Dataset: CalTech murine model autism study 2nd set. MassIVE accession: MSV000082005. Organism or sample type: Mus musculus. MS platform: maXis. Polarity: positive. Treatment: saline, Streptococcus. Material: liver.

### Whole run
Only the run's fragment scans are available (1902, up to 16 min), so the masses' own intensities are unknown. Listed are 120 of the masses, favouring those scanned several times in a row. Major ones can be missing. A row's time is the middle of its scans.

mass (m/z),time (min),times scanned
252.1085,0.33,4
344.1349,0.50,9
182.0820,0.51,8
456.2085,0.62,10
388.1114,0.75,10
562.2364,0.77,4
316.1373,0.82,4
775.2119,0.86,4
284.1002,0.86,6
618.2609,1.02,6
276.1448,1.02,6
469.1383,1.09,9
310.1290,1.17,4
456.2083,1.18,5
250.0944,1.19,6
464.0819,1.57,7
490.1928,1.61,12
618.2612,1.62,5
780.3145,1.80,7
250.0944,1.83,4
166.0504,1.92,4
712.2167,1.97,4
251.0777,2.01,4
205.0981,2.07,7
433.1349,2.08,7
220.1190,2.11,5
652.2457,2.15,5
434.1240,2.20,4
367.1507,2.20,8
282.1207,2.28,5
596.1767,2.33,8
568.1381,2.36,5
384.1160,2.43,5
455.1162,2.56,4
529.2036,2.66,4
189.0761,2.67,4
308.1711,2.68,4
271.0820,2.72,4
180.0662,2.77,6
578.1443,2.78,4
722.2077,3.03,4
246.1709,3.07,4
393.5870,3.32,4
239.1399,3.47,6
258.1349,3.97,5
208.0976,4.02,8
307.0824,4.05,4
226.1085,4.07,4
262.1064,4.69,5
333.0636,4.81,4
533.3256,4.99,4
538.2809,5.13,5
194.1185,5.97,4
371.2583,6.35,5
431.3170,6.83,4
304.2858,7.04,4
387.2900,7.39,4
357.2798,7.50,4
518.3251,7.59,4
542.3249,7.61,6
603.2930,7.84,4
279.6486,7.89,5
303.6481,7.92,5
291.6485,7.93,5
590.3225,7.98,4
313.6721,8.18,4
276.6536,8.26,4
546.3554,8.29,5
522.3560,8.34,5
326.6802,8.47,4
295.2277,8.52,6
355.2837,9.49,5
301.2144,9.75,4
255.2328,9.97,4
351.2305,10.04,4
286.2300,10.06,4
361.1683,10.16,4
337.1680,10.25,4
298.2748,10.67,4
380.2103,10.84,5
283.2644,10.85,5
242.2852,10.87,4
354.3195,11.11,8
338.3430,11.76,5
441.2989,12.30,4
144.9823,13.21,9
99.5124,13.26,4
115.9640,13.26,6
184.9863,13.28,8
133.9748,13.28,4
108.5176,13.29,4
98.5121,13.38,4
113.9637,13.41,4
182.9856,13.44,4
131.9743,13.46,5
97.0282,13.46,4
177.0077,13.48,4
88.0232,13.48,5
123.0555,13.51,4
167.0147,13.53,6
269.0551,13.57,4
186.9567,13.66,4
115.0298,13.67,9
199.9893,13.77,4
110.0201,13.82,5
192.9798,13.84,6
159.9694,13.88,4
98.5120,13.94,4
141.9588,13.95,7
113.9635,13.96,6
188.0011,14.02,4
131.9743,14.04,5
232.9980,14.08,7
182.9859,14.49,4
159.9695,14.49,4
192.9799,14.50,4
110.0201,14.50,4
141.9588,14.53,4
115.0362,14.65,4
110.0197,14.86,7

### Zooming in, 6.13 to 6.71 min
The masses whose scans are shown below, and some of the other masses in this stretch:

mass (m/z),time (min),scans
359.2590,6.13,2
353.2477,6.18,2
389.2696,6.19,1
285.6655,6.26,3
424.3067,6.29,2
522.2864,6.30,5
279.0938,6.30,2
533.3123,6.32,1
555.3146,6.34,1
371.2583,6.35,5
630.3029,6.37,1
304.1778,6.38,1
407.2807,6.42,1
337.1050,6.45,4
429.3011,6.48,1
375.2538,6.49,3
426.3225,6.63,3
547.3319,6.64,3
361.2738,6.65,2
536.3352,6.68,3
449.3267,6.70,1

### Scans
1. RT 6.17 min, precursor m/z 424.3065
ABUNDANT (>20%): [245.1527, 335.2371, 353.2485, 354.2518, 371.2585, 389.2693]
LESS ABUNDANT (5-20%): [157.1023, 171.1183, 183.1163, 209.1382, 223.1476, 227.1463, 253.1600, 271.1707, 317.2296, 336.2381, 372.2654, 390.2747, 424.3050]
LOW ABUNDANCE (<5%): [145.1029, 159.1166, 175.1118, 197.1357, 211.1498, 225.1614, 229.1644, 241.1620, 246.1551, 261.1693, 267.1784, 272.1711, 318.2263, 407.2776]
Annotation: Likely 7-Ketodeoxycholic acid, CC(CCC(=O)O)C1CCC2C3C(=O)CC4CC(O)CCC4(C)C3CC(O)C12C or a close isomer (C24H38O5, [M+NH4]+). Estimated probability 0.85. Class: Steroids and steroid derivatives.
Annotated peaks:
m/z 424.3050 precursor
m/z 389.2693 C24H37O4+
m/z 371.2585 C24H35O3+
m/z 353.2485 C24H33O2+
m/z 335.2371 C24H31O+
m/z 261.1693 C13H25O5+
m/z 223.1476 C17H19+
m/z 209.1382 C9H21O5+
m/z 183.1163 C14H15+
m/z 157.1023 C12H13+
Ranked candidates for C24H38O5 [M+NH4]+:
0.32 7-Ketodeoxycholic acid, CC(CCC(=O)O)C1CCC2C3C(=O)CC4CC(O)CCC4(C)C3CC(O)C12C
0.68 other

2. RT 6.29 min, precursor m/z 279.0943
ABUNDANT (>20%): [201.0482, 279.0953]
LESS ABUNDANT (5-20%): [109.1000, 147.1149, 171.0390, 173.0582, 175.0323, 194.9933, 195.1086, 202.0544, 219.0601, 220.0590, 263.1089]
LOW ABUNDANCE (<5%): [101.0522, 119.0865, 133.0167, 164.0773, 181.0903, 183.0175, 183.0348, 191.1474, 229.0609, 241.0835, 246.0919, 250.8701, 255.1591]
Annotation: Ion formula probably C18H16OP+.

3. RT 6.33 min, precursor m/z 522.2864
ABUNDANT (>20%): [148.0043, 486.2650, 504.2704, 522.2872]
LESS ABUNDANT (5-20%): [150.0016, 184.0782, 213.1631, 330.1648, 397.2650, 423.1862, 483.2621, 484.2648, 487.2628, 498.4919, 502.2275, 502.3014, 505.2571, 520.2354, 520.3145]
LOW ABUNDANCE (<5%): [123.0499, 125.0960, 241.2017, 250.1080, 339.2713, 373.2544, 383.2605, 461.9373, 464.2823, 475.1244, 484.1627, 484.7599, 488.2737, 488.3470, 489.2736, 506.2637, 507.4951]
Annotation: C26H45NNaO6S+; most likely C26H45NO6S as [M+Na]+. No structure assigned. Estimated probability 0.82. Class: Steroids and steroid derivatives.
Annotated peaks:
m/z 522.2872 precursor
m/z 373.2544 C22H38NaOS+
m/z 330.1648 C18H27NaO2S+•
m/z 250.1080 C13H16NO4+
m/z 213.1631 C16H21+
m/z 148.0043 C2H7NNaO3S+
m/z 125.0960 C8H13O+
Ranked candidates for C26H45NO6S [M+Na]+:
0.26 Taurodeoxycholic acid, CC(CCC(=O)NCCS(=O)(=O)O)C1CCC2C3CCC4CC(O)CCC4(C)C3CC(O)C12C
0.74 other

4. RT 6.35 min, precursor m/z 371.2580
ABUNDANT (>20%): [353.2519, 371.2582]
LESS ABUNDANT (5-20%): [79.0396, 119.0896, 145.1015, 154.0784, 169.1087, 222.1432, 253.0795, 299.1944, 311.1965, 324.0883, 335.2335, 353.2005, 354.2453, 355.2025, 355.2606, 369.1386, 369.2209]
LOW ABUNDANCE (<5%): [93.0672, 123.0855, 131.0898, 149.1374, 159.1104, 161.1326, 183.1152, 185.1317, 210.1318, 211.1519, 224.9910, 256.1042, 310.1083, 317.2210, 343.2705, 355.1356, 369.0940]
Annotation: Comes out with scan 1, and the two masses fit one molecule, C24H38O5, as [M+NH4]+ there and [M+H-2H2O]+ here. The ion is then C24H35O3+.

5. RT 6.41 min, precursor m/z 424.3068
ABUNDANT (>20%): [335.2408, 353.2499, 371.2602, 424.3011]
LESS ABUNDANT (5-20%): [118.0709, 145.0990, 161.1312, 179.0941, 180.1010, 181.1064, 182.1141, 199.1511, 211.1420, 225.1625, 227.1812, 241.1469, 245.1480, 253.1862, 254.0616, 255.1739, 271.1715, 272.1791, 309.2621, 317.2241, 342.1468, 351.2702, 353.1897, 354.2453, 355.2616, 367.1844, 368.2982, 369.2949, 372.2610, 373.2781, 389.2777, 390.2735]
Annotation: Ion formula C24H42NO5+; adduct and structure open.

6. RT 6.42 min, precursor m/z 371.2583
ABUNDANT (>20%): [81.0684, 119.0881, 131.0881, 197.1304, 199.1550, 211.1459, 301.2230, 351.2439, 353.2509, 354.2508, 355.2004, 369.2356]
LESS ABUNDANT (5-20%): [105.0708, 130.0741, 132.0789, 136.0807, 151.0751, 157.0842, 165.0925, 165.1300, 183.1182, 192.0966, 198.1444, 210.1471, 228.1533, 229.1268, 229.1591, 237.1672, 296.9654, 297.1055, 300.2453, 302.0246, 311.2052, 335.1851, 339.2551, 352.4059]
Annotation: This mass peaks at the same time as that of scan 1, and together they fit one molecule, C24H38O5, as [M+NH4]+ there and [M+H-2H2O]+ here. So this ion is probably C24H35O3+.

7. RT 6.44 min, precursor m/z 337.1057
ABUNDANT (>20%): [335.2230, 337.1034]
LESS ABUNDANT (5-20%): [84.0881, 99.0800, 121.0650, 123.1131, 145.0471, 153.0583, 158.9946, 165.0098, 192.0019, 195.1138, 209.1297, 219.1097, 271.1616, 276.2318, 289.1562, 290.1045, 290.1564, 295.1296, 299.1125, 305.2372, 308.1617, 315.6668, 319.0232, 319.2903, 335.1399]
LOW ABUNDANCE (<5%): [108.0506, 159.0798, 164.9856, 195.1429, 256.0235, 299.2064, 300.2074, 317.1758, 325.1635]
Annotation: Fragments with one fitting formula: 121.0650 C8H9O+.

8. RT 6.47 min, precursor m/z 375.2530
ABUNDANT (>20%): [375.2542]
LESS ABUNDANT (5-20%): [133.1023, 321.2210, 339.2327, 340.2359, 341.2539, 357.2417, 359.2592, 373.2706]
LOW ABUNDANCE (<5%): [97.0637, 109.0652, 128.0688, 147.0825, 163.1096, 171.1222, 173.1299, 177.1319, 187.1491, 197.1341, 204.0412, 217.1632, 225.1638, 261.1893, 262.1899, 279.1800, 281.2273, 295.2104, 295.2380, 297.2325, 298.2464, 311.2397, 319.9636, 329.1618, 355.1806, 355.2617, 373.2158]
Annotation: Ion formula C23H35O4+; adduct and structure open.

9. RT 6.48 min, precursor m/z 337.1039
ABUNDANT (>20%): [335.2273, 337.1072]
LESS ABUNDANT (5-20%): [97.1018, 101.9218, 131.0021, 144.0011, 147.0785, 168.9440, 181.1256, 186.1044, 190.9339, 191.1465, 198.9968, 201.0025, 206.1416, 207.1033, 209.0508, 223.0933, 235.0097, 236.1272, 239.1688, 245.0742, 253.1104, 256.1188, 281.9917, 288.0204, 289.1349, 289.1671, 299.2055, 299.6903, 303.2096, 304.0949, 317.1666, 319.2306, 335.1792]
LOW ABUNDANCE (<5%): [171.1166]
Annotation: Fragments with one fitting formula: 171.1166 C13H15+, 97.1018 C7H13+.

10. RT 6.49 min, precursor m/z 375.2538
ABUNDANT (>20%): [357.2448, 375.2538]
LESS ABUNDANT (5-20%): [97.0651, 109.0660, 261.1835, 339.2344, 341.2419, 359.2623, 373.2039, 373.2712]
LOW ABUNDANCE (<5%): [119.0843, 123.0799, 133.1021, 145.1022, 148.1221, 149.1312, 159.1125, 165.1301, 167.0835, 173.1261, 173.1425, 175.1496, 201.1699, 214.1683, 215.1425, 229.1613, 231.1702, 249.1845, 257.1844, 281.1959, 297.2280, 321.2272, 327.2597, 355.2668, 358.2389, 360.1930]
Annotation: Ion formula C23H35O4+; adduct and structure open.

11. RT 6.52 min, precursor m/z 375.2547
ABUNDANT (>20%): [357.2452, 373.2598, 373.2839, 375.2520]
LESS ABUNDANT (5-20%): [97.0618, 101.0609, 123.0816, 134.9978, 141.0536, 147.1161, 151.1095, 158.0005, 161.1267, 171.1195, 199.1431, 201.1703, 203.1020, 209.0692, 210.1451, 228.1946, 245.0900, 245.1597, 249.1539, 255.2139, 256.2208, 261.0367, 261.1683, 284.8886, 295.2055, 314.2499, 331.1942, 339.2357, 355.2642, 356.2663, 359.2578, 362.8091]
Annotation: Ion formula probably C23H35O4+. Some main peaks are unassigned, so the spectrum may be mixed.

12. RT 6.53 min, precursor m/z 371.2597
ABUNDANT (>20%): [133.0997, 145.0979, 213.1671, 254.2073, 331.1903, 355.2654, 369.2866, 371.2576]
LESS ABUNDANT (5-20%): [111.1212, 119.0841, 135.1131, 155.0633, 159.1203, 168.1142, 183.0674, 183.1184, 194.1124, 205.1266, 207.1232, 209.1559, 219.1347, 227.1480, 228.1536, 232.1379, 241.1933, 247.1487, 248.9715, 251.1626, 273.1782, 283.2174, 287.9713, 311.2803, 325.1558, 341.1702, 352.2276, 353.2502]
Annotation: This mass peaks at the same time as that of scan 1, and the two masses fit one molecule, C24H38O5, as [M+NH4]+ there and [M+H-2H2O]+ here. So this ion is probably C24H35O3+.

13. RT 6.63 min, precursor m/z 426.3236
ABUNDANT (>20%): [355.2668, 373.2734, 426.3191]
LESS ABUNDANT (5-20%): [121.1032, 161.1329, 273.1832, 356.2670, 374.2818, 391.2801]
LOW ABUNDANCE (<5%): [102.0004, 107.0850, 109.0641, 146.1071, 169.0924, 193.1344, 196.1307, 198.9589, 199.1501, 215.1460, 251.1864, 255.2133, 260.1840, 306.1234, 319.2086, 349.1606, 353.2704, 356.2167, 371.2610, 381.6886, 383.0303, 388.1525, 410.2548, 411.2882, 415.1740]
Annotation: Ion formula C24H44NO5+; adduct and structure open. Some main peaks are unassigned, so the spectrum may be mixed.

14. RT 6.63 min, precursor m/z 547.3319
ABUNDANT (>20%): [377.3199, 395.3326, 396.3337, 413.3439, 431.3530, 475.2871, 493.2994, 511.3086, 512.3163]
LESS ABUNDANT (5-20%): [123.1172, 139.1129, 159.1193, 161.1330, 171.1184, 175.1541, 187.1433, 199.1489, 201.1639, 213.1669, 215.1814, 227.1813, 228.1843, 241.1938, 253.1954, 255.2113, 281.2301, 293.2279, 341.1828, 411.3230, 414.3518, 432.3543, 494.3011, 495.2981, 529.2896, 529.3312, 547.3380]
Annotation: C28H51O8S+; most likely C28H50O8S as [M+H]+. No structure assigned. Estimated probability 0.96. Class: Steroids and steroid derivatives.
Annotated peaks:
m/z 512.3163 C28H48O6S+•
m/z 511.3086 C28H47O6S+
m/z 495.2981 C24H47O8S+
m/z 493.2994 C28H45O5S+
m/z 475.2871 C28H43O4S+
m/z 413.3439 C25H49O2S+
m/z 293.2279 C22H29+
m/z 281.2301 C18H33S+
m/z 255.2113 C19H27+
m/z 253.1954 C19H25+
m/z 213.1669 C13H25S+
m/z 201.1639 C15H21+
m/z 199.1489 C15H19+
m/z 161.1330 C12H17+
m/z 139.1129 C9H15O+
m/z 123.1172 C9H15+

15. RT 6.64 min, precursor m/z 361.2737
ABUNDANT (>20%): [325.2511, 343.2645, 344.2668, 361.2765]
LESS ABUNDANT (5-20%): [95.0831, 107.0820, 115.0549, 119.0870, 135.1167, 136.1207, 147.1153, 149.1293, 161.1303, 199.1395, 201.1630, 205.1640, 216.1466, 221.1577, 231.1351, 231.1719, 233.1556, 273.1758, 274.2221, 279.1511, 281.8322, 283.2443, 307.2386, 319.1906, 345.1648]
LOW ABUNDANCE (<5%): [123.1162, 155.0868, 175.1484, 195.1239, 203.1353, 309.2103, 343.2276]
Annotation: Ion formula C23H37O3+; adduct and structure open.

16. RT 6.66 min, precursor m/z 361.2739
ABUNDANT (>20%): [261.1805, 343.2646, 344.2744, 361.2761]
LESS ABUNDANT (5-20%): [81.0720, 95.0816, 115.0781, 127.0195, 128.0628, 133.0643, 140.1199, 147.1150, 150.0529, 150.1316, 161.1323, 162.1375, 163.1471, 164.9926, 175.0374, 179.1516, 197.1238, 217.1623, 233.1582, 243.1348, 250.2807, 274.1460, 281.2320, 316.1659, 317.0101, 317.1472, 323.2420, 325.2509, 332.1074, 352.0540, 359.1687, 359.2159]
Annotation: Ion formula C23H37O3+; adduct and structure open.

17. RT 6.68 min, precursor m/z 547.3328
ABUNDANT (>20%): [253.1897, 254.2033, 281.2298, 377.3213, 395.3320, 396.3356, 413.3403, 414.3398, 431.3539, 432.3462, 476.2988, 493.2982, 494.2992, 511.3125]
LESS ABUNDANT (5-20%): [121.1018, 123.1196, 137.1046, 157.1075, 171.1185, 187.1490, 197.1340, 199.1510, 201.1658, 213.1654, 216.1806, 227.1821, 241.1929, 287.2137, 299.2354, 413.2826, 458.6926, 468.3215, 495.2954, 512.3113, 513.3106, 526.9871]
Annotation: C28H51O8S+; most likely C28H50O8S as [M+H]+. No structure assigned.

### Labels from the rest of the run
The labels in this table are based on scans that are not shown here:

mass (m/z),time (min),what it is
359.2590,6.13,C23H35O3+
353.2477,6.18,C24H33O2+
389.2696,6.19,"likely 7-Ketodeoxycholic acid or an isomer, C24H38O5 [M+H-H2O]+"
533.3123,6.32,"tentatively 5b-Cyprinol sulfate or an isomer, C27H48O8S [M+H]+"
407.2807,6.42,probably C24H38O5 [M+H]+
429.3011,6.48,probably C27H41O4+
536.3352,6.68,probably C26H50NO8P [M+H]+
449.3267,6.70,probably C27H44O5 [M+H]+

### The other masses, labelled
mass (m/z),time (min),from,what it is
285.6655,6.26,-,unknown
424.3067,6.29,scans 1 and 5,"likely 7-Ketodeoxycholic acid or an isomer, C24H38O5 [M+NH4]+"
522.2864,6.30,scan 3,probably C26H45NO6S [M+Na]+
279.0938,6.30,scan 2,tentatively C18H16OP+
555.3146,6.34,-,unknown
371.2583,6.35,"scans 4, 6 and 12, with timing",probably [M+H-2H2O]+ of the molecule that gives 424.3067 (likely 7-Ketodeoxycholic acid or an isomer)
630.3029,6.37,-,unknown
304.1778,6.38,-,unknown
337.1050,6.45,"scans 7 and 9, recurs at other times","unknown (perhaps background, or a peak's tail)"
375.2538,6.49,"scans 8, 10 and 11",probably C23H35O4+
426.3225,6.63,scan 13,probably C24H44NO5+ (the spectrum may be mixed)
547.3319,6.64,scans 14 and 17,probably C28H50O8S [M+H]+
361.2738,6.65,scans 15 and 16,probably C23H37O3+

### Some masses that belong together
- At 6.29 min, 2 masses probably come from one molecule, likely 7-Ketodeoxycholic acid or an isomer (C24H38O5): 424.3067 [M+NH4]+ and 371.2583 [M+H-2H2O]+.